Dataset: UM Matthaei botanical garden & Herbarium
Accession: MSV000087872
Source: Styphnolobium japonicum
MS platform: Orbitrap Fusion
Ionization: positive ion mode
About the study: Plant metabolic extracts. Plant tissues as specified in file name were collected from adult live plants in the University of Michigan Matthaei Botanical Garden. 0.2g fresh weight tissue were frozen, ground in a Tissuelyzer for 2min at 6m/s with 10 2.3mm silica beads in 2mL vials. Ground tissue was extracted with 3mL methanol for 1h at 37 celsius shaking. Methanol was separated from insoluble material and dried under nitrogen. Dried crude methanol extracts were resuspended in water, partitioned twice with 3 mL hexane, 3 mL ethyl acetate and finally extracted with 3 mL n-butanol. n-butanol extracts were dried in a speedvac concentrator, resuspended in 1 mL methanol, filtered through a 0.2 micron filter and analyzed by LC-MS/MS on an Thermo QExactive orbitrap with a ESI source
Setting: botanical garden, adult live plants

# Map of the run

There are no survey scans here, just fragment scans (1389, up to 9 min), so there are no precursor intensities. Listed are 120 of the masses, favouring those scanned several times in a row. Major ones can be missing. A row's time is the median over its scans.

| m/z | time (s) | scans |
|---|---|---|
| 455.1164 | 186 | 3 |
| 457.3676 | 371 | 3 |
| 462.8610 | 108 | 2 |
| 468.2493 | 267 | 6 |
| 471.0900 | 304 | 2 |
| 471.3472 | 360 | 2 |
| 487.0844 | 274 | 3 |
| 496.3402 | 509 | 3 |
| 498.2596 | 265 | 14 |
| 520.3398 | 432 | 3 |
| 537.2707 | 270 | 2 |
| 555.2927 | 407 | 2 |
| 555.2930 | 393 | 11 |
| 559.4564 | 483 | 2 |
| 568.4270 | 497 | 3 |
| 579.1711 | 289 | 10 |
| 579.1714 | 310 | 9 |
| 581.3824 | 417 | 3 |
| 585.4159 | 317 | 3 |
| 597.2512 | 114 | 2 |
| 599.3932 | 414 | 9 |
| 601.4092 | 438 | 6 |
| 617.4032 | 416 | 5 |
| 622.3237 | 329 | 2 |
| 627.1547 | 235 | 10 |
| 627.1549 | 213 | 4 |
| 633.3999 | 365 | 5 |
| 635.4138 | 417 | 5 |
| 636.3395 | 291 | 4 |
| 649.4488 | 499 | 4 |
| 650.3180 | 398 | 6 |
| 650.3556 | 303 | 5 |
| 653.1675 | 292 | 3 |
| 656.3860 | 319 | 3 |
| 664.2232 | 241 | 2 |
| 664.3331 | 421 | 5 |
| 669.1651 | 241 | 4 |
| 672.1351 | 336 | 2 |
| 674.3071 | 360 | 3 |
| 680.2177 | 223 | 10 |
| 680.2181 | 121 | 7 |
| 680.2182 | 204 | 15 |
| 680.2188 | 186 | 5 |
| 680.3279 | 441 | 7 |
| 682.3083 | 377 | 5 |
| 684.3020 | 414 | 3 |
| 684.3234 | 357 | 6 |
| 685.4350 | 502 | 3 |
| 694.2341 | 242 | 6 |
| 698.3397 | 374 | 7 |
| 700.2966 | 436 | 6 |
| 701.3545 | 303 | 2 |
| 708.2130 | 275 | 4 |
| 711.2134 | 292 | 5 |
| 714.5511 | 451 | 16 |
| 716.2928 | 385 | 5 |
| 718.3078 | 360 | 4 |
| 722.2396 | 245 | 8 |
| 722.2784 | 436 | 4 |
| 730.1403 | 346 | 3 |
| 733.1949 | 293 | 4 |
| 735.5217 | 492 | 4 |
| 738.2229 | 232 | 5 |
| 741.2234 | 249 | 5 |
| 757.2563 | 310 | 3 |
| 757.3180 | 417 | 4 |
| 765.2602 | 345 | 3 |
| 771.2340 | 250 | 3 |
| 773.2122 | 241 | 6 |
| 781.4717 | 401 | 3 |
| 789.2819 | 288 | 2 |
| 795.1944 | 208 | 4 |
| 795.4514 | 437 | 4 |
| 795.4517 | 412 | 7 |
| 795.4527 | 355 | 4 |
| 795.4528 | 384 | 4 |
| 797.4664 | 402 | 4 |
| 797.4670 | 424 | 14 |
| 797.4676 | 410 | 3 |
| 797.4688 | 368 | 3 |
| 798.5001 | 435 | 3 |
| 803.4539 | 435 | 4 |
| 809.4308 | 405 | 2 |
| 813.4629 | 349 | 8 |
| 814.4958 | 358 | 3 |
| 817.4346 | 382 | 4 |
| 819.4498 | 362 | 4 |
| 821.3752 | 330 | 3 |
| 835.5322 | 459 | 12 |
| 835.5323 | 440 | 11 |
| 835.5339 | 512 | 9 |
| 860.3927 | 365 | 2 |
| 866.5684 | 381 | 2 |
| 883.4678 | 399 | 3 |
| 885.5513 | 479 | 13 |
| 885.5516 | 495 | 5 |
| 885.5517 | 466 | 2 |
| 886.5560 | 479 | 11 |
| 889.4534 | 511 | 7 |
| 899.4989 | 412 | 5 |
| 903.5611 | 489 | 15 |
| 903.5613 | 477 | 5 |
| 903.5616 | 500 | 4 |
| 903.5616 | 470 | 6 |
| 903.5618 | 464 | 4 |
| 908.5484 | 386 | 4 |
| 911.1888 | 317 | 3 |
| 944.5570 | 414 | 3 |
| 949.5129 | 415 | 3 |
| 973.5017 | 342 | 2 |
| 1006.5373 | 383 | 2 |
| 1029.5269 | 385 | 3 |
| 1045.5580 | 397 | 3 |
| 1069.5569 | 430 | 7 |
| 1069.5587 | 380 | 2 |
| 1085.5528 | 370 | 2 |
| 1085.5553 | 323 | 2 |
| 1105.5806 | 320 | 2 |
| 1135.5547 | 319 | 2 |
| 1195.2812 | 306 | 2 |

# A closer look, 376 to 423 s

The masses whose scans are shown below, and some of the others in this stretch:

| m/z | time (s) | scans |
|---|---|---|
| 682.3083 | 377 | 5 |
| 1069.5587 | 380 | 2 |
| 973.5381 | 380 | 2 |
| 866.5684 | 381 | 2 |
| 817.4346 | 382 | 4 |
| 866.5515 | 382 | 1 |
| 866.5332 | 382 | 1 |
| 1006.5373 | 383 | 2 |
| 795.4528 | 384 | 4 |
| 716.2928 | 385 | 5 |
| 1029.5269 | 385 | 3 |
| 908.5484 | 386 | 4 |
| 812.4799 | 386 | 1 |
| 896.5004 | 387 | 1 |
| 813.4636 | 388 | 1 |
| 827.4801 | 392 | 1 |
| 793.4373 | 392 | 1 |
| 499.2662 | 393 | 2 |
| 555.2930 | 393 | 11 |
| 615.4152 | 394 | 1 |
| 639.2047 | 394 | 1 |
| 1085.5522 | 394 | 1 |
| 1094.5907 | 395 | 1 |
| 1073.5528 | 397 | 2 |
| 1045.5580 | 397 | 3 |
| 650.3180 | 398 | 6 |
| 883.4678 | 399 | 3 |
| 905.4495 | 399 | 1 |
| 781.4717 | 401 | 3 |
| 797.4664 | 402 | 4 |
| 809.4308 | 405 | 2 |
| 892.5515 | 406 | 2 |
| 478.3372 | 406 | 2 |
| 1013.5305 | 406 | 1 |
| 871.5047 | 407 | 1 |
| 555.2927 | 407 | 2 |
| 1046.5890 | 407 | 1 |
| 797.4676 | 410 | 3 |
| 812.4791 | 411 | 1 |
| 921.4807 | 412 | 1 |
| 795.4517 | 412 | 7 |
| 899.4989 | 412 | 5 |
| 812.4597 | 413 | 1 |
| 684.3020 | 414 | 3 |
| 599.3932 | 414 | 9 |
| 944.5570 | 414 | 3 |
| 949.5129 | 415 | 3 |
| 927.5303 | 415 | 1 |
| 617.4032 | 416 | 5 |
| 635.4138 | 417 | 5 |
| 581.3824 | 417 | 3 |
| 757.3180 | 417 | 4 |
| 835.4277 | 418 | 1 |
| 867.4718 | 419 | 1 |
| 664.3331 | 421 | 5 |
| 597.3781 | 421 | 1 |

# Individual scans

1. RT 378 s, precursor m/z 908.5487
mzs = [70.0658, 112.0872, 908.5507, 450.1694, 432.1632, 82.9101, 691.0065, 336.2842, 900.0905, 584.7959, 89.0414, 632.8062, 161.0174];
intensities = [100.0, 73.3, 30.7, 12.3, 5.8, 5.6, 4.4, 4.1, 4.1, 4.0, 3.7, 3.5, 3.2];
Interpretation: Small ions: 112.0872 C5H10N3+, 70.0658 C4H8N+. Commonly read as 70.0658 (proline immonium), though other structures fit. No confident formula. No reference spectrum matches.

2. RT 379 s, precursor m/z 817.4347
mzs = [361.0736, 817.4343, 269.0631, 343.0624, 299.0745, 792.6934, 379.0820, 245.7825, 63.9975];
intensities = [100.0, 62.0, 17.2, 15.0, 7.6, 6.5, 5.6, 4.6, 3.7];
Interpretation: Zingibroside R1, CC1(C)CCC2(C(=O)O)CCC3(C)C(=CCC4C5(C)CCC(OC6OC(C(=O)O)C(O)C(O)C6OC6OC(CO)C(O)C(O)C6O)C(C)(C)C5CCC43C)C2C1 or a close isomer (C42H66O14, [M+Na]+). Estimated probability 0.94.
Annotated peaks: m/z 269.0631 C10H14NaO7+; m/z 299.0745 C11H16NaO8+; m/z 361.0736 C12H18NaO11+; m/z 379.0820 C21H15O7+; m/z 817.4343 C42H66NaO14+ precursor
Possible structures for C42H66O14 [M+Na]+ (probability): 0.28 Zingibroside R1, CC1(C)CCC2(C(=O)O)CCC3(C)C(=CCC4C5(C)CCC(OC6OC(C(=O)O)C(O)C(O)C6OC6OC(CO)C(O)C(O)C6O)C(C)(C)C5CCC43C)C2C1; 0.06 CC1(C)CC(=O)C2(C)CCC3(C)C(=CCC4C5(C)CCC(OC6OC(C(=O)O)C(O)C(O)C6OC6OC(CO)C(O)C(O)C6O)C(C)(CO)C5CCC43C)C2C1; 0.06 Calendulaglycoside E, CC1(C)CCC2(C(=O)O)CCC3(C)C(=CCC4C5(C)CCC(OC6OC(C(=O)O)C(OC7OC(CO)C(O)C(O)C7O)C(O)C6O)C(C)(C)C5CCC43C)C2C1; 0.04 CC1(C)CCC2(C(=O)O)CCC3(C)C(=CCC4C5(C)CCC(OC6OC(C(=O)O)C(O)C(OC7OC(CO)C(O)C(O)C7O)C6O)C(C)(C)C5CCC43C)C2C1; 0.56 other

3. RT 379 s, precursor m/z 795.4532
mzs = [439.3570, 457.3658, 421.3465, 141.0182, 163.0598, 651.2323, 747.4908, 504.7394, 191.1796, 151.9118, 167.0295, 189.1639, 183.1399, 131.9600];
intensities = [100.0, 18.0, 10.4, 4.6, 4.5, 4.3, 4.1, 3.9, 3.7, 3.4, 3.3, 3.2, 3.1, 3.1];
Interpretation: Comes out with scan 2, and the two masses fit one molecule, C42H66O14, as [M+Na]+ there and [M+H]+ here. So this ion is probably C42H67O14+.
Annotated peaks: m/z 141.0182 C6H5O4+; m/z 163.0598 C6H11O5+; m/z 421.3465 C30H45O+; m/z 439.3570 C30H47O2+
Possible structures for C42H66O14 [M+H]+ (probability): 0.05 CC1(C)CC(=O)C2(C)CCC3(C)C(=CCC4C5(C)CCC(OC6OC(C(=O)O)C(O)C(O)C6OC6OC(CO)C(O)C(O)C6O)C(C)(CO)C5CCC43C)C2C1; 0.05 CC1(C)CCC2(C(=O)O)CCC3(C)C(=CCC4C5(C)CCC(OC6OC(C(=O)O)C(O)C(OC7OC(CO)C(O)C(O)C7O)C6O)C(C)(C)C5CCC43C)C2C1; 0.90 other

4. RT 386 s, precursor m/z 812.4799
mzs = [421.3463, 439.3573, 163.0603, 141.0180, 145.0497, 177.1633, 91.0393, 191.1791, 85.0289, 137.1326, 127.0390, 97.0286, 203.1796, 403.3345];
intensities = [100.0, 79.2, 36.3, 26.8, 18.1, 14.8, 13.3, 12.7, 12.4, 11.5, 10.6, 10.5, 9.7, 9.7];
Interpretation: Comes out with scan 2, and the two masses fit one molecule, C42H66O14, as [M+Na]+ there and [M+NH4]+ here. From this scan alone: [M+NH4]+ of C42H66O14; a weak lead is CC1(C)CCC2(C(=O)O)CCC3(C)C(=CCC4C5(C)CCC(OC6OC(CO)C(O)C(O)C6OC6OC(C(=O)O)C(O)C(O)C6O)C(C)(C)C5CCC43C)C2C1 or something close to it. Estimated probability 0.52. Class: Prenol lipids.
Annotated peaks: m/z 85.0289 C4H5O2+; m/z 91.0393 C3H7O3+; m/z 97.0286 C5H5O2+; m/z 127.0390 C6H7O3+; m/z 137.1326 C10H17+; m/z 141.0180 C6H5O4+; m/z 145.0497 C6H9O4+; m/z 163.0603 C6H11O5+; m/z 177.1633 C13H21+; m/z 191.1791 C14H23+; m/z 203.1796 C15H23+; m/z 421.3463 C30H45O+; m/z 439.3573 C30H47O2+

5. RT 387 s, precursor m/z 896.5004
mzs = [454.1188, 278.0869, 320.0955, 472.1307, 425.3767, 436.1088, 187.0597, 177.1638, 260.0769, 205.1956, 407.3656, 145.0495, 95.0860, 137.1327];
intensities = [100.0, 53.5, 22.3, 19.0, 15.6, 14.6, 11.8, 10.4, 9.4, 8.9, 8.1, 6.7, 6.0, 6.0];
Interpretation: Best ion formula, uncertain: C46H74NO16+. Estimated probability 0.60.
Annotated peaks: m/z 95.0860 C7H11+; m/z 137.1327 C10H17+; m/z 145.0495 C6H9O4+; m/z 177.1638 C13H21+; m/z 187.0597 C8H11O5+; m/z 205.1956 C15H25+; m/z 260.0769 C10H14NO7+; m/z 278.0869 C10H16NO8+; m/z 436.1088 C16H22NO13+; m/z 454.1188 C16H24NO14+; m/z 472.1307 C16H26NO15+

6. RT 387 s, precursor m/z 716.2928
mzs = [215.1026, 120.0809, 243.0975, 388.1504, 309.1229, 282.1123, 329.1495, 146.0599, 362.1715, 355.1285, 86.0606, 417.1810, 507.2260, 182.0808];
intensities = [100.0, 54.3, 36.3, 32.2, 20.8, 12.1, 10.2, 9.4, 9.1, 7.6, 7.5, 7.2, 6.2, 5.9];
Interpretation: Small ions: 120.0809 C8H10N+, 86.0606 C4H8NO+. Commonly read as 120.0809 (phenylalanine immonium), though other structures fit. No confident formula. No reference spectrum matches.

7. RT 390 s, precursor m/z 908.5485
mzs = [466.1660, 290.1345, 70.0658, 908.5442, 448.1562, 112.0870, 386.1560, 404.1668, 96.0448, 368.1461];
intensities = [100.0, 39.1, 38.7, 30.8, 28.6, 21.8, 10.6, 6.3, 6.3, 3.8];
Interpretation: Small ions: 112.0870 C5H10N3+, 96.0448 C5H6NO+, 70.0658 C4H8N+. Commonly read as 70.0658 (proline immonium), though other structures fit. No confident formula. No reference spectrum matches.

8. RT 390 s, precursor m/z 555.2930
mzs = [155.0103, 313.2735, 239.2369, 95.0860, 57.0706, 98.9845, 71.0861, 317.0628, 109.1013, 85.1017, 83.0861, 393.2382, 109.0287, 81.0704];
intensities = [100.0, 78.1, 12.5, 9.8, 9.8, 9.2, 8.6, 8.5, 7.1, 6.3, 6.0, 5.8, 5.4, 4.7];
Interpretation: Tentatively the lipid LPI 16:0 (C25H49O12P, [M+H-H2O]+). Estimated probability 0.68.
Annotated peaks: m/z 57.0706 C4H9+; m/z 71.0861 C5H11+; m/z 81.0704 C6H9+; m/z 83.0861 C6H11+; m/z 85.1017 C6H13+; m/z 95.0860 C7H11+; m/z 98.9845 H4O4P+; m/z 109.0287 C6H5O2+; m/z 109.1013 C8H13+; m/z 155.0103 C3H8O5P+; m/z 239.2369 C16H31O+; m/z 313.2735 C19H37O3+; m/z 317.0628 C9H18O10P+

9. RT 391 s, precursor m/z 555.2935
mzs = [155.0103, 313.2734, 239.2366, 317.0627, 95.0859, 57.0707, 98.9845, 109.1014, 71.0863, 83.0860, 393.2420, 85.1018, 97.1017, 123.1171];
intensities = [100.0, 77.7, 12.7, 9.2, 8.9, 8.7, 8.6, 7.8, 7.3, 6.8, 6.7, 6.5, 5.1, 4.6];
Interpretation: Tentatively the lipid LPI 16:0 (C25H49O12P, [M+H-H2O]+). Estimated probability 0.68.
Annotated peaks: m/z 57.0707 C4H9+; m/z 71.0863 C5H11+; m/z 83.0860 C6H11+; m/z 85.1018 C6H13+; m/z 95.0859 C7H11+; m/z 97.1017 C7H13+; m/z 98.9845 H4O4P+; m/z 109.1014 C8H13+; m/z 123.1171 C9H15+; m/z 155.0103 C3H8O5P+; m/z 239.2366 C16H31O+; m/z 313.2734 C19H37O3+; m/z 317.0627 C9H18O10P+; m/z 393.2420 C19H38O6P+ loss of C6H10O5

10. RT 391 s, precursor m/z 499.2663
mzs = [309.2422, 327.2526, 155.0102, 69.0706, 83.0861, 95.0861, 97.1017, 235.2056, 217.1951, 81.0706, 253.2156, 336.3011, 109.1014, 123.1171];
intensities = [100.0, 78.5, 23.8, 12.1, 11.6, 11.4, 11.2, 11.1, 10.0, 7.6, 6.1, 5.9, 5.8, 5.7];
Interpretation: Tentatively the lipid LPG 16:1;O (C22H43O10P, [M+H]+). Estimated probability 0.51.
Annotated peaks: m/z 69.0706 C5H9+; m/z 81.0706 C6H9+; m/z 83.0861 C6H11+; m/z 95.0861 C7H11+; m/z 97.1017 C7H13+; m/z 109.1014 C8H13+; m/z 123.1171 C9H15+; m/z 155.0102 C3H8O5P+; m/z 217.1951 C16H25+; m/z 235.2056 C16H27O+; m/z 309.2422 C19H33O3+; m/z 327.2526 C19H35O4+ loss of C3H9O6P

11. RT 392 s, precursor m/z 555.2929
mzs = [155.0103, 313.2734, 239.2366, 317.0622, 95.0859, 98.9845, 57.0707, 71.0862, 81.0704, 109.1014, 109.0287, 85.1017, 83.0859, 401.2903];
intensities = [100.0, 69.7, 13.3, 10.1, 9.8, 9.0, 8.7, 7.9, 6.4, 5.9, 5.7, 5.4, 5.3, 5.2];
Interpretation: Tentatively the lipid LPI 16:0 (C25H49O12P, [M+H-H2O]+). Estimated probability 0.68.
Annotated peaks: m/z 57.0707 C4H9+; m/z 71.0862 C5H11+; m/z 81.0704 C6H9+; m/z 83.0859 C6H11+; m/z 85.1017 C6H13+; m/z 95.0859 C7H11+; m/z 98.9845 H4O4P+; m/z 109.0287 C6H5O2+; m/z 109.1014 C8H13+; m/z 155.0103 C3H8O5P+; m/z 239.2366 C16H31O+; m/z 313.2734 C19H37O3+; m/z 401.2903 C22H41O6+ loss of C3H7O5P

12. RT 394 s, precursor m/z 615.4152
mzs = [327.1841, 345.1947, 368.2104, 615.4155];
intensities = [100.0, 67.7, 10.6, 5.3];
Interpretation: Ranked ion formulas (unconfirmed): C39H55N2O4+, score 0.30. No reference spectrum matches.

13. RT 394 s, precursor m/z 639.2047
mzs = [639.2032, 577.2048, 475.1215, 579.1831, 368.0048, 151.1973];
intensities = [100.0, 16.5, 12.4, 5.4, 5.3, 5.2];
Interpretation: Ion formula C31H36NaO13+; adduct and structure open. Estimated probability 0.93.
Annotated peaks: m/z 475.1215 C21H24NaO11+ loss of C10H12O2; m/z 577.2048 C30H34NaO10+ loss of CH2O3; m/z 579.1831 C29H32NaO11+ loss of C2H4O2; m/z 639.2032 C31H36NaO13+ precursor

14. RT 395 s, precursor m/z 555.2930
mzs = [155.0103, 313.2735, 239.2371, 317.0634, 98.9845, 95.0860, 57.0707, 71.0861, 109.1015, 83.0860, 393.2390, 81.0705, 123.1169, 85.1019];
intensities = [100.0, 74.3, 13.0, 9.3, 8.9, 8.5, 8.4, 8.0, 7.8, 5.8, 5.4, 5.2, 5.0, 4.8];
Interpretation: Tentatively the lipid LPI 16:0 (C25H49O12P, [M+H-H2O]+). Estimated probability 0.68.
Annotated peaks: m/z 57.0707 C4H9+; m/z 71.0861 C5H11+; m/z 81.0705 C6H9+; m/z 83.0860 C6H11+; m/z 85.1019 C6H13+; m/z 95.0860 C7H11+; m/z 98.9845 H4O4P+; m/z 109.1015 C8H13+; m/z 123.1169 C9H15+; m/z 155.0103 C3H8O5P+; m/z 239.2371 C16H31O+; m/z 313.2735 C19H37O3+; m/z 317.0634 C9H18O10P+

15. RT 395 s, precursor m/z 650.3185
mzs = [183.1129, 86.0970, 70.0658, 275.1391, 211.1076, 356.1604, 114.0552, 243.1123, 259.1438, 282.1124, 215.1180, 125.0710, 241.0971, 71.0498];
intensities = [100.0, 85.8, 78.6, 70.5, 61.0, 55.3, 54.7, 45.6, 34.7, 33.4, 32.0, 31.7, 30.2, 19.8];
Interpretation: Likely formula C34H43N5O8 ([M+H]+, ion C34H44N5O8+). Estimated probability 0.85.
Annotated peaks: m/z 70.0658 C4H8N+; m/z 71.0498 C4H7O+; m/z 86.0970 C5H12N+; m/z 114.0552 C5H8NO2+; m/z 125.0710 C6H9N2O+; m/z 183.1129 C9H15N2O2+; m/z 211.1076 C10H15N2O3+; m/z 215.1180 C13H15N2O+; m/z 241.0971 C14H13N2O2+; m/z 243.1123 C12H13N5O+•; m/z 259.1438 C15H19N2O2+; m/z 275.1391 C15H19N2O3+; m/z 282.1124 C17H16NO3+; m/z 356.1604 C19H22N3O4+

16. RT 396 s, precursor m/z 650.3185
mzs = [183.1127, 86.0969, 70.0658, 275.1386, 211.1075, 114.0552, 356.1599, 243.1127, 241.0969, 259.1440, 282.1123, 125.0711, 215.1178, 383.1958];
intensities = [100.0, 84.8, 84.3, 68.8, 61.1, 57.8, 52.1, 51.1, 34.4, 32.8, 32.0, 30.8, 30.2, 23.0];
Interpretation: Likely formula C34H43N5O8 ([M+H]+, ion C34H44N5O8+). Estimated probability 0.85.
Annotated peaks: m/z 70.0658 C4H8N+; m/z 86.0969 C5H12N+; m/z 114.0552 C5H8NO2+; m/z 125.0711 C6H9N2O+; m/z 183.1127 C9H15N2O2+; m/z 211.1075 C10H15N2O3+; m/z 215.1178 C13H15N2O+; m/z 241.0969 C14H13N2O2+; m/z 243.1127 C14H15N2O2+; m/z 259.1440 C15H19N2O2+; m/z 282.1123 C17H16NO3+; m/z 356.1599 C19H22N3O4+

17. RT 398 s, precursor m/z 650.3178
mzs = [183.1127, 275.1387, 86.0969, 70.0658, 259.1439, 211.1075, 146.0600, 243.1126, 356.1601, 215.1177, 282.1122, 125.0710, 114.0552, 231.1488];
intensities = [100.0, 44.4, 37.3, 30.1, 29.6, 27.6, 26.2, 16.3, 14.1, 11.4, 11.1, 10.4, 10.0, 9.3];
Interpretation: Likely formula C34H43N5O8 ([M+H]+, ion C34H44N5O8+). Estimated probability 0.85.
Annotated peaks: m/z 70.0658 C4H8N+; m/z 86.0969 C5H12N+; m/z 114.0552 C5H8NO2+; m/z 125.0710 C6H9N2O+; m/z 146.0600 C9H8NO+; m/z 183.1127 C9H15N2O2+; m/z 211.1075 C10H15N2O3+; m/z 215.1177 C13H15N2O+; m/z 231.1488 C14H19N2O+; m/z 243.1126 C14H15N2O2+; m/z 259.1439 C15H19N2O2+; m/z 356.1601 C19H22N3O4+

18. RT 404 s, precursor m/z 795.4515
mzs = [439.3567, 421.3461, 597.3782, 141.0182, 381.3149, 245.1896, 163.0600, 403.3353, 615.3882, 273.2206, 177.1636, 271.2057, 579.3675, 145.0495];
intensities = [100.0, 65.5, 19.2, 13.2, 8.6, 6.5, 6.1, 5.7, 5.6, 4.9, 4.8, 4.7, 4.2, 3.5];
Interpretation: Ion formula C42H67O14+; adduct and structure open. Estimated probability 0.99.
Annotated peaks: m/z 141.0182 C6H5O4+; m/z 163.0600 C6H11O5+; m/z 177.1636 C13H21+; m/z 245.1896 C17H25O+; m/z 271.2057 C19H27O+; m/z 381.3149 C27H41O+; m/z 403.3353 C30H43+; m/z 421.3461 C30H45O+; m/z 439.3567 C30H47O2+; m/z 597.3782 C36H53O7+ loss of C6H14O7; m/z 615.3882 C36H55O8+ loss of C6H12O6

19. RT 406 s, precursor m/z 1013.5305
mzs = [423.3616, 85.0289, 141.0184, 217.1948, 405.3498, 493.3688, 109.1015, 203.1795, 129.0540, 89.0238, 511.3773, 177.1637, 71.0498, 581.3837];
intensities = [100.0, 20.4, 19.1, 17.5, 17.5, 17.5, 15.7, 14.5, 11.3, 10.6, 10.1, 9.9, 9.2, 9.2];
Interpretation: Ion formula C51H81O20+; adduct and structure open. Estimated probability 0.93.
Annotated peaks: m/z 71.0498 C4H7O+; m/z 85.0289 C4H5O2+; m/z 89.0238 C3H5O3+; m/z 109.1015 C8H13+; m/z 129.0540 C6H9O3+; m/z 141.0184 C6H5O4+; m/z 177.1637 C13H21+; m/z 203.1795 C15H23+; m/z 217.1948 C16H25+; m/z 423.3616 C30H47O+; m/z 493.3688 C33H49O3+; m/z 511.3773 C33H51O4+; m/z 581.3837 C36H53O6+
Possible structures for C51H80O20 [M+H]+ (probability): 0.20 CC1OC(OC2C(OC3C(OC4CCC5(C)C(CCC6(C)C5CC=C5C7CC(C)(C)CC(OC=CC(=O)O)C7(C)CCC56C)C4(C)CO)OC(C(=O)O)C(O)C3O)OC(CO)C(O)C2O)C(O)C(O)C1O; 0.80 other

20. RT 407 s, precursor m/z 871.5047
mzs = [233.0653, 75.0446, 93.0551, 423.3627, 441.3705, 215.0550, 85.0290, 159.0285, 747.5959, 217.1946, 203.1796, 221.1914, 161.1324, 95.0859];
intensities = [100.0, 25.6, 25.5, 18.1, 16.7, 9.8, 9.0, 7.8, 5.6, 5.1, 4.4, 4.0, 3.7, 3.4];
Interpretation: Best ion formula, uncertain: C45H75O16+. Estimated probability 0.84.
Annotated peaks: m/z 75.0446 C3H7O2+; m/z 85.0290 C4H5O2+; m/z 93.0551 C3H9O3+; m/z 159.0285 C6H7O5+; m/z 203.1796 C15H23+; m/z 215.0550 C9H11O6+; m/z 217.1946 C16H25+; m/z 221.1914 C15H25O+; m/z 233.0653 C9H13O7+; m/z 423.3627 C30H47O+

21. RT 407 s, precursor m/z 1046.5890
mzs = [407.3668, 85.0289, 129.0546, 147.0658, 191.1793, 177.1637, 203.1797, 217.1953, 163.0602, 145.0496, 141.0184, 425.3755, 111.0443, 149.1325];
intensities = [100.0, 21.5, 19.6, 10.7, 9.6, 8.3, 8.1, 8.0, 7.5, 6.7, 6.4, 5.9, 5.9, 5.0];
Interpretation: Likely formula C52H84O20 ([M+NH4]+, ion C52H88NO20+). Estimated probability 0.91.
Annotated peaks: m/z 85.0289 C4H5O2+; m/z 111.0443 C6H7O2+; m/z 129.0546 C6H9O3+; m/z 141.0184 C6H5O4+; m/z 145.0496 C6H9O4+; m/z 147.0658 C6H11O4+; m/z 149.1325 C11H17+; m/z 163.0602 C6H11O5+; m/z 177.1637 C13H21+; m/z 191.1793 C14H23+; m/z 203.1797 C15H23+; m/z 217.1953 C16H25+; m/z 407.3668 C30H47+

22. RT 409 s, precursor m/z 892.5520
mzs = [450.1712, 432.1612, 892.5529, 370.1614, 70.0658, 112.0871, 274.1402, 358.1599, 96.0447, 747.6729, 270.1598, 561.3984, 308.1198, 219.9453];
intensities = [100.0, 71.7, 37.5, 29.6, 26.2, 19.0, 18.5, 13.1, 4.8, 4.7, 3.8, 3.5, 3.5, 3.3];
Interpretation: Small ions: 112.0871 C5H10N3+, 70.0658 C4H8N+. Commonly read as 70.0658 (proline immonium), though other structures fit. No confident formula. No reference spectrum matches.

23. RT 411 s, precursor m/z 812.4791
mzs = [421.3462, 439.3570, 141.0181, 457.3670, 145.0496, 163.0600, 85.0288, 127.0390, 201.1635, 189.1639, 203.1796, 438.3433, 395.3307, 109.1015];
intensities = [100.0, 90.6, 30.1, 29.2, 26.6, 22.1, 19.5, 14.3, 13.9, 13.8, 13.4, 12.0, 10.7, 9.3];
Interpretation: [M+NH4]+ of C42H66O14; a weak lead is CC1(C)CCC2(C(=O)O)CCC3(C)C(=CCC4C5(C)CCC(OC6OC(CO)C(O)C(O)C6OC6OC(C(=O)O)C(O)C(O)C6O)C(C)(C)C5CCC43C)C2C1 or something close to it. Estimated probability 0.51. Class: Prenol lipids.
Annotated peaks: m/z 85.0288 C4H5O2+; m/z 109.1015 C8H13+; m/z 127.0390 C6H7O3+; m/z 141.0181 C6H5O4+; m/z 145.0496 C6H9O4+; m/z 163.0600 C6H11O5+; m/z 189.1639 C14H21+; m/z 201.1635 C15H21+; m/z 203.1796 C15H23+; m/z 395.3307 C28H43O+; m/z 421.3462 C30H45O+; m/z 438.3433 C22H48NO7+; m/z 439.3570 C30H47O2+; m/z 457.3670 C30H49O3+

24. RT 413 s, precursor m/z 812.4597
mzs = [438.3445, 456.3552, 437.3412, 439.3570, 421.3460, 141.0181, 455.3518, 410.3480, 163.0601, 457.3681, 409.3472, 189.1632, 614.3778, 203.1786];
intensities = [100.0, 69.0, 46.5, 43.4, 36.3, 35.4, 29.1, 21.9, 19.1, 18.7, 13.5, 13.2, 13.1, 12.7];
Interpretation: No confident formula. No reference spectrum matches.

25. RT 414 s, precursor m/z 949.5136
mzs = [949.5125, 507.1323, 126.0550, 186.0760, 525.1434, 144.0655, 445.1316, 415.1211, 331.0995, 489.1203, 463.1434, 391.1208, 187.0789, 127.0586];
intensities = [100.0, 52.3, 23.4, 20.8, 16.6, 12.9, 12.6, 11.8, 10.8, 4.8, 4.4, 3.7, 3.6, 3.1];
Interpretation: [M+Na]+ of C48H78O17; a weak lead is CC1OC(OC2C(OC3C(OC4CCC5(C)C(CCC6(C)C5CC=C5C7CC(C)(C)CC(O)C7(C)CCC56C)C4(C)C)OC(C(=O)O)C(O)C3O)OC(CO)C(O)C2O)C(O)C(O)C1O or something close to it. Estimated probability 0.53. Class: Organooxygen compounds.
Annotated peaks: m/z 331.0995 C12H20NaO9+; m/z 391.1208 C14H24NaO11+; m/z 415.1211 C16H24NaO11+; m/z 445.1316 C17H26NaO12+; m/z 463.1434 C17H28NaO13+; m/z 489.1203 C27H21O9+; m/z 507.1323 C18H28NaO15+; m/z 525.1434 C18H30NaO16+; m/z 949.5125 C48H78NaO17+ precursor

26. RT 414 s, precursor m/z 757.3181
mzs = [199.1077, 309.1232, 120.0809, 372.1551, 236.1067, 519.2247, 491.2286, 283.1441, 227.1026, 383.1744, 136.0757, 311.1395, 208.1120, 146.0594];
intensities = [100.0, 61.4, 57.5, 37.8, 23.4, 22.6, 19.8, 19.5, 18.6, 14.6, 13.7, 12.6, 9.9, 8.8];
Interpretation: Small ions: 136.0757 C8H10NO+, 120.0809 C8H10N+. Commonly read as 120.0809 (phenylalanine immonium), though other structures fit. No confident formula. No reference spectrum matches.

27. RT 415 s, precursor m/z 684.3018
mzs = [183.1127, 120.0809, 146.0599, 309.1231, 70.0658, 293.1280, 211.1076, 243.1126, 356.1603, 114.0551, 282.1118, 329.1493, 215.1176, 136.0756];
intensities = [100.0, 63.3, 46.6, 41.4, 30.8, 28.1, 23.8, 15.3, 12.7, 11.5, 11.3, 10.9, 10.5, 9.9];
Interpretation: Likely formula C37H41N5O8 ([M+H]+, ion C37H42N5O8+). Estimated probability 0.93.
Annotated peaks: m/z 70.0658 C4H8N+; m/z 114.0551 C5H8NO2+; m/z 120.0809 C8H10N+; m/z 136.0756 C8H10NO+; m/z 146.0599 C9H8NO+; m/z 183.1127 C9H15N2O2+; m/z 211.1076 C10H15N2O3+; m/z 215.1176 C13H15N2O+; m/z 243.1126 C14H15N2O2+; m/z 282.1118 C15H14N4O2+•; m/z 356.1603 C19H22N3O4+

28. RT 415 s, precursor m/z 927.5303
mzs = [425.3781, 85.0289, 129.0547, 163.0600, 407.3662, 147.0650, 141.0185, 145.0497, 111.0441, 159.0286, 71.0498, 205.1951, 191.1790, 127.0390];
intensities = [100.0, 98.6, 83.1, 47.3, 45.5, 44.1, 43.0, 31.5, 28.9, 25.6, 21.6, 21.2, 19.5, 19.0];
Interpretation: Comes out with scan 25, and the two masses fit one molecule, C48H78O17, as [M+Na]+ there and [M+H]+ here. CC1OC(OC2C(OC3C(OC4CCC5(C)C(CCC6(C)C5CC=C5C7CC(C)(C)CC(O)C7(C)CCC56C)C4(C)C)OC(C(=O)O)C(O)C3O)OC(CO)C(O)C2O)C(O)C(O)C1O or a close isomer (C48H78O17, [M+H]+). Estimated probability 0.90. Class: Organooxygen compounds.
Annotated peaks: m/z 71.0498 C4H7O+; m/z 85.0289 C4H5O2+; m/z 111.0441 C6H7O2+; m/z 127.0390 C6H7O3+; m/z 129.0547 C6H9O3+; m/z 141.0185 C6H5O4+; m/z 145.0497 C6H9O4+; m/z 147.0650 C6H11O4+; m/z 159.0286 C6H7O5+; m/z 163.0600 C6H11O5+; m/z 191.1790 C14H23+; m/z 205.1951 C15H25+; m/z 425.3781 C30H49O+
Possible structures for C48H78O17 [M+H]+ (probability): 0.26 CC1OC(OC2C(OC3C(OC4CCC5(C)C(CCC6(C)C5CC=C5C7CC(C)(C)CC(O)C7(C)CCC56C)C4(C)C)OC(C(=O)O)C(O)C3O)OC(CO)C(O)C2O)C(O)C(O)C1O; 0.74 other

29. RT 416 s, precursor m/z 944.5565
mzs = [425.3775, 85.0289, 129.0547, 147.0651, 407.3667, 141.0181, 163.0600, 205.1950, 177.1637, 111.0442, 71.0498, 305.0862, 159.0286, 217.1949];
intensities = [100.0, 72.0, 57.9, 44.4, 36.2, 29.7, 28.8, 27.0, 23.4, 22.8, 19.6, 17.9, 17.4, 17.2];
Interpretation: Appears at about the same time as scan 28, and the two masses fit one molecule, C48H78O17, as [M+H]+ there and [M+NH4]+ here. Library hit: CC1(C)C(OC2OC(C(=O)O)C(O)C(O)C2OC2OC(CO)C(O)C(O)C2OC2OC(C)C(O)C(O)C2O)CCC2(C)C1CCC1(C)C2CC=C2C3CC(C)(C)CC(O)C3(C)CCC21C; C48H78O17; [M+NH4]+. Isomers are not excluded. Belongs to Lipids and lipid-like molecules > Prenol lipids.
Annotated peaks: m/z 71.0498 C4H7O+; m/z 85.0289 C4H5O2+; m/z 111.0442 C6H7O2+; m/z 129.0547 C6H9O3+; m/z 141.0181 C6H5O4+; m/z 147.0651 C6H11O4+; m/z 159.0286 C6H7O5+; m/z 163.0600 C6H11O5+; m/z 177.1637 C13H21+; m/z 205.1950 C15H25+; m/z 217.1949 C16H25+; m/z 305.0862 C12H17O9+; m/z 407.3667 C30H47+; m/z 425.3775 C30H49O+

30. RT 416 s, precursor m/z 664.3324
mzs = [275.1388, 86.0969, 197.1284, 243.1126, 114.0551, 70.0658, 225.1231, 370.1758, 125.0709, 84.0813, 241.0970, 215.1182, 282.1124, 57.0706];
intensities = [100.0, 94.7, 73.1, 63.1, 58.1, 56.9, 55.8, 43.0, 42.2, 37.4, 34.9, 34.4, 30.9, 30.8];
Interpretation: Small ions: 114.0551 C5H8NO2+, 86.0969 C5H12N+, 84.0813 C5H10N+, 70.0658 C4H8N+, 57.0706 C4H9+. Commonly read as 86.0969 (leucine or isoleucine immonium), 84.0813 (lysine or pipecolate immonium), 70.0658 (proline immonium), though other structures fit. No confident formula. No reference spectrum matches.

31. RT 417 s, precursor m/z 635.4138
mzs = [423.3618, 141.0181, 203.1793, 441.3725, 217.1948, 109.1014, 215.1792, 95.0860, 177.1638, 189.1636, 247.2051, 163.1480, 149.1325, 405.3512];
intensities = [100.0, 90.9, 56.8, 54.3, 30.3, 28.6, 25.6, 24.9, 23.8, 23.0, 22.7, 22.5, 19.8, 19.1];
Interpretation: Likely formula C36H58O9 ([M+H]+, ion C36H59O9+). Estimated probability 0.88.
Annotated peaks: m/z 95.0860 C7H11+; m/z 109.1014 C8H13+; m/z 141.0181 C6H5O4+; m/z 149.1325 C11H17+; m/z 163.1480 C12H19+; m/z 177.1638 C13H21+; m/z 189.1636 C14H21+; m/z 203.1793 C15H23+; m/z 215.1792 C16H23+; m/z 217.1948 C16H25+; m/z 405.3512 C30H45+; m/z 423.3618 C30H47O+; m/z 441.3725 C30H49O2+ loss of C6H10O7
Possible structures for C36H58O9 [M+H]+ (probability): 0.17 soyasapogenol B 3-O-beta-glucuronide, CC1(C)CC(O)C2(C)CCC3(C)C(=CCC4C5(C)CCC(OC6OC(C(=O)O)C(O)C(O)C6O)C(C)(CO)C5CCC43C)C2C1; 0.83 other

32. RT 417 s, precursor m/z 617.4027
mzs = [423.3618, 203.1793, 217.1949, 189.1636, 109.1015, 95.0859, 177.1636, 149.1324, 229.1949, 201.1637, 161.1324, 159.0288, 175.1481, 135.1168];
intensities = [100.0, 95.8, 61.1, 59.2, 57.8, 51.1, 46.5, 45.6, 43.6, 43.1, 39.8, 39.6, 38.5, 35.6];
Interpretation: Appears at about the same time as scan 31, and the two masses fit one molecule, C36H58O9, as [M+H]+ there and [M+H-H2O]+ here. The ion is then C36H57O8+.
Annotated peaks: m/z 95.0859 C7H11+; m/z 109.1015 C8H13+; m/z 135.1168 C10H15+; m/z 149.1324 C11H17+; m/z 159.0288 C6H7O5+; m/z 161.1324 C12H17+; m/z 175.1481 C13H19+; m/z 177.1636 C13H21+; m/z 189.1636 C14H21+; m/z 201.1637 C15H21+; m/z 203.1793 C15H23+; m/z 217.1949 C16H25+; m/z 229.1949 C17H25+; m/z 423.3618 C30H47O+ loss of C6H10O7

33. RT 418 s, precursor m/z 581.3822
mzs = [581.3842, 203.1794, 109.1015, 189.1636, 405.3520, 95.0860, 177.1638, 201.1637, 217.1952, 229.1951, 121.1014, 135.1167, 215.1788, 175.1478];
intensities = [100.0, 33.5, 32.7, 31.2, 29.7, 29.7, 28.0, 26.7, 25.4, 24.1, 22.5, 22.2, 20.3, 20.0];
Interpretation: Best ion formula, uncertain: C36H53O6+. Estimated probability 0.78.
Annotated peaks: m/z 95.0860 C7H11+; m/z 109.1015 C8H13+; m/z 121.1014 C9H13+; m/z 135.1167 C10H15+; m/z 175.1478 C13H19+; m/z 177.1638 C13H21+; m/z 189.1636 C14H21+; m/z 201.1637 C15H21+; m/z 203.1794 C15H23+; m/z 217.1952 C16H25+; m/z 229.1951 C17H25+; m/z 405.3520 C30H45+ loss of C6H8O6; m/z 581.3842 C36H53O6+ precursor

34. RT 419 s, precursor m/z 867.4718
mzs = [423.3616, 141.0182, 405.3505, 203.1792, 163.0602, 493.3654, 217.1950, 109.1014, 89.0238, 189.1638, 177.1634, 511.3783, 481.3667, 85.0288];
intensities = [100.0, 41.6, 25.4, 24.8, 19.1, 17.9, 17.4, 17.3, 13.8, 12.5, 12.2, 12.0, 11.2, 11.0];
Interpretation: Ion formula C45H71O16+; adduct and structure open. Estimated probability 0.93.
Annotated peaks: m/z 85.0288 C4H5O2+; m/z 89.0238 C3H5O3+; m/z 109.1014 C8H13+; m/z 141.0182 C6H5O4+; m/z 163.0602 C6H11O5+; m/z 177.1634 C13H21+; m/z 189.1638 C14H21+; m/z 203.1792 C15H23+; m/z 217.1950 C16H25+; m/z 423.3616 C30H47O+; m/z 511.3783 C33H51O4+

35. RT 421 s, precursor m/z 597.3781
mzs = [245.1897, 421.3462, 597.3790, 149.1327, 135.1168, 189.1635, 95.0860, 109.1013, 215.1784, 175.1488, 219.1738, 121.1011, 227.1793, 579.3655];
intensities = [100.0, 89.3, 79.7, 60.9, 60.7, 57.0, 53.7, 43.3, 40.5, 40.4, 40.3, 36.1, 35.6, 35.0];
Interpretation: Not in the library, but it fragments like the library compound (CC(=O)OCC1(C)C(OC(C)=O)CCC2(C)CC3CCC4C(=CC(=O)C5C(C)(C)C(OC(C)=O)CCC45C)CC3(C)CC21) offset by -2.0157 = -H2. So [M+H]+ of C36H52O7. The formula is firmer than the structure.
Annotated peaks: m/z 95.0860 C7H11+; m/z 109.1013 C8H13+; m/z 121.1011 C9H13+; m/z 135.1168 C10H15+; m/z 149.1327 C11H17+; m/z 175.1488 C13H19+; m/z 189.1635 C14H21+; m/z 227.1793 C17H23+; m/z 245.1897 C17H25O+; m/z 421.3462 C30H45O+ loss of C6H8O6; m/z 597.3790 C36H53O7+ precursor

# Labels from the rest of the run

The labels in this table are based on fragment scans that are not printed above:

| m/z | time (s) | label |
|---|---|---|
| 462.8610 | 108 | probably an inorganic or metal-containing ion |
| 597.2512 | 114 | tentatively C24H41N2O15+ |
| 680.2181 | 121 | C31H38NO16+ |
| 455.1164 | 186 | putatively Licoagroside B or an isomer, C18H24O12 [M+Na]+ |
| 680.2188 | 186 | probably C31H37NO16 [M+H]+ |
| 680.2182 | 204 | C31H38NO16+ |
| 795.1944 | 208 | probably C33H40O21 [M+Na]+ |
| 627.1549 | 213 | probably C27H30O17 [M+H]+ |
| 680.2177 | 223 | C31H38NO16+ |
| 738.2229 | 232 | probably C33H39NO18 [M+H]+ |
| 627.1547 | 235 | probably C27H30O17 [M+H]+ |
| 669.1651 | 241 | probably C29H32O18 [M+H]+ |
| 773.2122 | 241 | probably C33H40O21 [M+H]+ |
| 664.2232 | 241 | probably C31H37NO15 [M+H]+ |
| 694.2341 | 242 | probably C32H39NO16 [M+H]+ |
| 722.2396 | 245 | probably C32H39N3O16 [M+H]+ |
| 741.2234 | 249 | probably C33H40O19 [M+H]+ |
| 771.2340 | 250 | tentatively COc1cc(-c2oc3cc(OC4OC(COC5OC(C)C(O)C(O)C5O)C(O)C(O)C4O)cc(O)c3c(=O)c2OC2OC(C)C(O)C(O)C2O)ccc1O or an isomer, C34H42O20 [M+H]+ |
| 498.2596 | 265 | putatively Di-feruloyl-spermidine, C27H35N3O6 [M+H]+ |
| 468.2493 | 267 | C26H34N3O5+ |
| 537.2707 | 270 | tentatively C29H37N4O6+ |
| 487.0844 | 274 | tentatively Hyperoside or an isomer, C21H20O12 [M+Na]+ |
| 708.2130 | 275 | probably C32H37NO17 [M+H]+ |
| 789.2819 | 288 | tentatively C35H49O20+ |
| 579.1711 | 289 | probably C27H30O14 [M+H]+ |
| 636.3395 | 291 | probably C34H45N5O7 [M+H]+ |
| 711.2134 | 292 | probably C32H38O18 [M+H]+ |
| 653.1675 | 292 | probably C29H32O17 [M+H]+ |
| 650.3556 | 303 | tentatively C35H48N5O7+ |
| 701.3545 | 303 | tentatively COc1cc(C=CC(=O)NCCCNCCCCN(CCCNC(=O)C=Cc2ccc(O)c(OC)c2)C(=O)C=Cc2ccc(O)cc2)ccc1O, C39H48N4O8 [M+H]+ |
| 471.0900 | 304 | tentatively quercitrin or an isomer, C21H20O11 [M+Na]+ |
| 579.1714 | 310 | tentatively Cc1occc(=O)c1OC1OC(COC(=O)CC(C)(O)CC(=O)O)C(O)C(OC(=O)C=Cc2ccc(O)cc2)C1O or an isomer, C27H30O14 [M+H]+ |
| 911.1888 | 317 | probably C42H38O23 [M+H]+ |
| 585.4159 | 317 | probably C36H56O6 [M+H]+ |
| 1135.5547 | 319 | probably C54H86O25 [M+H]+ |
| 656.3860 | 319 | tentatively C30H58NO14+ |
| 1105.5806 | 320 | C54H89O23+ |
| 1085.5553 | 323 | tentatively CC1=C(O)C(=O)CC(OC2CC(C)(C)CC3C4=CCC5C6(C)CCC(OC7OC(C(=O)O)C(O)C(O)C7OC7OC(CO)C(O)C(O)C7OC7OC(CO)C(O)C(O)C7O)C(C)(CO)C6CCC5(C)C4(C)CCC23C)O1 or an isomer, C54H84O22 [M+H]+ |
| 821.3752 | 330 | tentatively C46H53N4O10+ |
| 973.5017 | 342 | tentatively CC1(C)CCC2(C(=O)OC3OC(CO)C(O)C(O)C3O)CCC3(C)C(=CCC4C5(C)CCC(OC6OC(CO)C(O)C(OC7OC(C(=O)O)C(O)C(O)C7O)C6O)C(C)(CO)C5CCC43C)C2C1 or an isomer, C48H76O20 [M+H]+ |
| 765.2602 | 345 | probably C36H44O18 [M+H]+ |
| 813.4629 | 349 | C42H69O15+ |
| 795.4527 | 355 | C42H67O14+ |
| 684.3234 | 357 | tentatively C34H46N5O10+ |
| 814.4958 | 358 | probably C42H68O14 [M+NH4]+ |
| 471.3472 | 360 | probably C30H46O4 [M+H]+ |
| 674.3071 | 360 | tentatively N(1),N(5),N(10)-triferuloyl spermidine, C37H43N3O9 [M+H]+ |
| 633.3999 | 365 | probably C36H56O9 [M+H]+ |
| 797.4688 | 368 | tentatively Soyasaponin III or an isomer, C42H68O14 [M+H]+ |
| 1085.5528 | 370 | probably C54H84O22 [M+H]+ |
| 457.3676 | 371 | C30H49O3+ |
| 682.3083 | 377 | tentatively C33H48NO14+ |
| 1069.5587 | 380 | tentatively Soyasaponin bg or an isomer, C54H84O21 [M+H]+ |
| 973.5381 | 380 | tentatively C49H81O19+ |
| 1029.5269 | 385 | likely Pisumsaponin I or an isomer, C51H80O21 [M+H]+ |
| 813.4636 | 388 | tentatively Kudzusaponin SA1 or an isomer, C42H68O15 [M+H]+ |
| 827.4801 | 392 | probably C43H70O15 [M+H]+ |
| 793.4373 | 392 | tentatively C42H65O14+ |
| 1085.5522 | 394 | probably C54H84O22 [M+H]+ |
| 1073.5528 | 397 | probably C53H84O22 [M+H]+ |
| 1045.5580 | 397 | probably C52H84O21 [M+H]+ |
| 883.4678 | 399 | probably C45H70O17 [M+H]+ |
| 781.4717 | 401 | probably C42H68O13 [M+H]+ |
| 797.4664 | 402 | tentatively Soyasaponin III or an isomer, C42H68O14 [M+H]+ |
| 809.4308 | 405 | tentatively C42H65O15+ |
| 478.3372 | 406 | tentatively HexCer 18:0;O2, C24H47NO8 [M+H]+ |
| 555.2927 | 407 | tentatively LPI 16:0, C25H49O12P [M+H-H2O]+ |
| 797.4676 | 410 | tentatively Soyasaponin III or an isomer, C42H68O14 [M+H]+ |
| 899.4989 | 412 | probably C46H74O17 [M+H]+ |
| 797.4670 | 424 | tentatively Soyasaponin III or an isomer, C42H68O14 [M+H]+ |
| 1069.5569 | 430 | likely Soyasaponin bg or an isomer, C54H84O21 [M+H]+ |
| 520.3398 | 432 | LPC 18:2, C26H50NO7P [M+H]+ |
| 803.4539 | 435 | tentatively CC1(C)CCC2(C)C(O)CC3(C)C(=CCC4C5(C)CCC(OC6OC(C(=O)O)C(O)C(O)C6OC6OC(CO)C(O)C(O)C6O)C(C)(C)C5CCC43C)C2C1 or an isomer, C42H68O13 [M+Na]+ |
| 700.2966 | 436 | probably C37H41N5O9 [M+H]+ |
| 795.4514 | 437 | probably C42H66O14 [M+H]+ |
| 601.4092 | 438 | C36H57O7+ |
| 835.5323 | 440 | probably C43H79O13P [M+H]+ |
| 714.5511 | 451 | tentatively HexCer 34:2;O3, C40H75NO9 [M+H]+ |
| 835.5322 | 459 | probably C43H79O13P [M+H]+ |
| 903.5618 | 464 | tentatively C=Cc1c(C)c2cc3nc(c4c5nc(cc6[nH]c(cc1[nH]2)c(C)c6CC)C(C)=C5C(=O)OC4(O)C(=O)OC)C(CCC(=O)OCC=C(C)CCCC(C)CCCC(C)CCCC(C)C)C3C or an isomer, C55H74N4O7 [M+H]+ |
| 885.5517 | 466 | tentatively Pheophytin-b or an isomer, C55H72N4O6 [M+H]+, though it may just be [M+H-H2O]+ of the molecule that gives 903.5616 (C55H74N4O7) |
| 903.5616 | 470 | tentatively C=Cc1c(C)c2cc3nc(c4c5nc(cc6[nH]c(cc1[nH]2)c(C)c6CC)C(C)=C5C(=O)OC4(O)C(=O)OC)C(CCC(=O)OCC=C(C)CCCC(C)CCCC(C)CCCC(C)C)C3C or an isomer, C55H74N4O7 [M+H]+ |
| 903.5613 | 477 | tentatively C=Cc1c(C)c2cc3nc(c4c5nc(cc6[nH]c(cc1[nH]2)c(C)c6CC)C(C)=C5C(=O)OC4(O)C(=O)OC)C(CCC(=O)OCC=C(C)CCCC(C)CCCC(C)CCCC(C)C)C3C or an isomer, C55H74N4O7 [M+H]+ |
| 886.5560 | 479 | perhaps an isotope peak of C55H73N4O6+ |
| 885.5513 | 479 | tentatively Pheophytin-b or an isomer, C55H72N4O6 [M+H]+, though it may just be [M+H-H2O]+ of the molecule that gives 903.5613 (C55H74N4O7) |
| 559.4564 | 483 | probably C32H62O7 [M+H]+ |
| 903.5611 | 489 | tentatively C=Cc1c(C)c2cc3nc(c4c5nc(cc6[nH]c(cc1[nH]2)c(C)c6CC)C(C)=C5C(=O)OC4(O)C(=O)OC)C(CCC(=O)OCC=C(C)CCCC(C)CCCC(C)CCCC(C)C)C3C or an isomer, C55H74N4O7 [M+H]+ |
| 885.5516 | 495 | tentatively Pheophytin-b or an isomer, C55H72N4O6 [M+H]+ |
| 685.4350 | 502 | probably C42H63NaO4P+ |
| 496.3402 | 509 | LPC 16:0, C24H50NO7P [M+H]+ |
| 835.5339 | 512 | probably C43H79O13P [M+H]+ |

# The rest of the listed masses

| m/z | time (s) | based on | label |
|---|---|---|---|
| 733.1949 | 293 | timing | probably [M+Na]+ of the molecule that gives 711.2134 (C32H38O18) |
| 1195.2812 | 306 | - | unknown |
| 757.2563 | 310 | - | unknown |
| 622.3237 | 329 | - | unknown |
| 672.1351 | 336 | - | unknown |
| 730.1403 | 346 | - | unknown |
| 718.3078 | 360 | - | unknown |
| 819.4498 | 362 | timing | probably [M+Na]+ of the molecule that gives 814.4958 (C42H68O14) |
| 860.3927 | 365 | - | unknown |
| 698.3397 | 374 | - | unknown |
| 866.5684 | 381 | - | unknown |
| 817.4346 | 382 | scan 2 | Zingibroside R1 or an isomer, C42H66O14 [M+Na]+ |
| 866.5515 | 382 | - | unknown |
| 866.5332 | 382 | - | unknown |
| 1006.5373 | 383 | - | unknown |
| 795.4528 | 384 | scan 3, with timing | probably [M+H]+ of the molecule that gives 817.4346 (Zingibroside R1 or an isomer) |
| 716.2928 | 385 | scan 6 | unknown |
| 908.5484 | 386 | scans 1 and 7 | unknown |
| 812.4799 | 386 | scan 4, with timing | tentatively CC1(C)CCC2(C(=O)O)CCC3(C)C(=CCC4C5(C)CCC(OC6OC(CO)C(O)C(O)C6OC6OC(C(=O)O)C(O)C(O)C6O)C(C)(C)C5CCC43C)C2C1 or an isomer, C42H66O14 [M+NH4]+, though it may just be [M+NH4]+ of the molecule that gives 817.4346 (Zingibroside R1 or an isomer) |
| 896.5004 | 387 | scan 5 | tentatively C46H74NO16+ |
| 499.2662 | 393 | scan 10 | tentatively LPG 16:1;O, C22H43O10P [M+H]+ |
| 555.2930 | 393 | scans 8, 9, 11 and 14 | tentatively LPI 16:0, C25H49O12P [M+H-H2O]+ |
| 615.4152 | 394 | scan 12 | unknown |
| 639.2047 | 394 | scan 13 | C31H36NaO13+ |
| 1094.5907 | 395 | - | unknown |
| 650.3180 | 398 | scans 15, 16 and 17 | probably C34H43N5O8 [M+H]+ |
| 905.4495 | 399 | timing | probably [M+Na]+ of the molecule that gives 883.4678 (C45H70O17) |
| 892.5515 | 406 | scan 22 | unknown |
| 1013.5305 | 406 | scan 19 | C51H81O20+ |
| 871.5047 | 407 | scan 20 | tentatively C45H75O16+ |
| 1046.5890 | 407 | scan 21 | probably C52H84O20 [M+NH4]+ |
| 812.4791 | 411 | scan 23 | tentatively CC1(C)CCC2(C(=O)O)CCC3(C)C(=CCC4C5(C)CCC(OC6OC(CO)C(O)C(O)C6OC6OC(C(=O)O)C(O)C(O)C6O)C(C)(C)C5CCC43C)C2C1 or an isomer, C42H66O14 [M+NH4]+ |
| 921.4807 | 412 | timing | probably [M+Na]+ of the molecule that gives 899.4989 (C46H74O17) |
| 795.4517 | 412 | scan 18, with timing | probably [M+H]+ of the molecule that gives 812.4791 (C42H66O14) |
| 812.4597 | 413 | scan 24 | unknown |
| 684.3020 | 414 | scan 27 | probably C37H41N5O8 [M+H]+ |
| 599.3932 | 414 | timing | probably [M+H-2H2O]+ of the molecule that gives 635.4138 (C36H58O9) |
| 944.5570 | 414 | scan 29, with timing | probably [M+NH4]+ of the molecule that gives 927.5303 (C48H78O17) |
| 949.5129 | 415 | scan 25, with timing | probably [M+Na]+ of the molecule that gives 927.5303 (C48H78O17) |
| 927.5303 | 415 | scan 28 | CC1OC(OC2C(OC3C(OC4CCC5(C)C(CCC6(C)C5CC=C5C7CC(C)(C)CC(O)C7(C)CCC56C)C4(C)C)OC(C(=O)O)C(O)C3O)OC(CO)C(O)C2O)C(O)C(O)C1O or an isomer, C48H78O17 [M+H]+ |
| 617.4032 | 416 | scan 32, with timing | probably [M+H-H2O]+ of the molecule that gives 635.4138 (C36H58O9) |
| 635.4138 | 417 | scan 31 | probably C36H58O9 [M+H]+ |
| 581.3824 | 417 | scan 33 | tentatively C36H53O6+ |
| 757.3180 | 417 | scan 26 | unknown |
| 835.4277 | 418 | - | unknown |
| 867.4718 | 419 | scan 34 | C45H71O16+ |
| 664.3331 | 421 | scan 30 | unknown |
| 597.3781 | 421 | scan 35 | probably C36H52O7 [M+H]+ |
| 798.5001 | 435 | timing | probably [M+NH4]+ of the molecule that gives 803.4539 (C42H68O13) |
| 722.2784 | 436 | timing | probably [M+Na]+ of the molecule that gives 700.2966 (C37H41N5O9) |
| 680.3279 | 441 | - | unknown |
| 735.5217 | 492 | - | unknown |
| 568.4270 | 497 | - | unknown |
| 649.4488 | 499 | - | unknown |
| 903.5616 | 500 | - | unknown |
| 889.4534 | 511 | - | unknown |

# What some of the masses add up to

- At 292 s, 2 masses probably come from one molecule, C32H38O18: 711.2134 [M+H]+ and 733.1949 [M+Na]+.
- At 358 s, 2 masses probably come from one molecule, C42H68O14: 814.4958 [M+NH4]+ and 819.4498 [M+Na]+.
- At 382 s, 2 masses probably come from one molecule, Zingibroside R1 or an isomer (C42H66O14): 817.4346 [M+Na]+ and 795.4528 [M+H]+.
- At 399 s, 2 masses probably come from one molecule, C45H70O17: 883.4678 [M+H]+ and 905.4495 [M+Na]+.
- At 411 s, 2 masses probably come from one molecule, tentatively CC1(C)CCC2(C(=O)O)CCC3(C)C(=CCC4C5(C)CCC(OC6OC(CO)C(O)C(O)C6OC6OC(C(=O)O)C(O)C(O)C6O)C(C)(C)C5CCC43C)C2C1 or an isomer (C42H66O14): 812.4791 [M+NH4]+ and 795.4517 [M+H]+.
- At 412 s, 2 masses probably come from one molecule, C46H74O17: 899.4989 [M+H]+ and 921.4807 [M+Na]+.
- At 415 s, 3 masses probably come from one molecule, CC1OC(OC2C(OC3C(OC4CCC5(C)C(CCC6(C)C5CC=C5C7CC(C)(C)CC(O)C7(C)CCC56C)C4(C)C)OC(C(=O)O)C(O)C3O)OC(CO)C(O)C2O)C(O)C(O)C1O or an isomer (C48H78O17): 927.5303 [M+H]+, 949.5129 [M+Na]+ and 944.5570 [M+NH4]+.
- At 417 s, 3 masses probably come from one molecule, C36H58O9: 635.4138 [M+H]+, 617.4032 [M+H-H2O]+ and 599.3932 [M+H-2H2O]+.
- At 435 s, 2 masses probably come from one molecule, tentatively CC1(C)CCC2(C)C(O)CC3(C)C(=CCC4C5(C)CCC(OC6OC(C(=O)O)C(O)C(O)C6OC6OC(CO)C(O)C(O)C6O)C(C)(C)C5CCC43C)C2C1 or an isomer (C42H68O13): 803.4539 [M+Na]+ and 798.5001 [M+NH4]+.
- At 436 s, 2 masses probably come from one molecule, C37H41N5O9: 700.2966 [M+H]+ and 722.2784 [M+Na]+.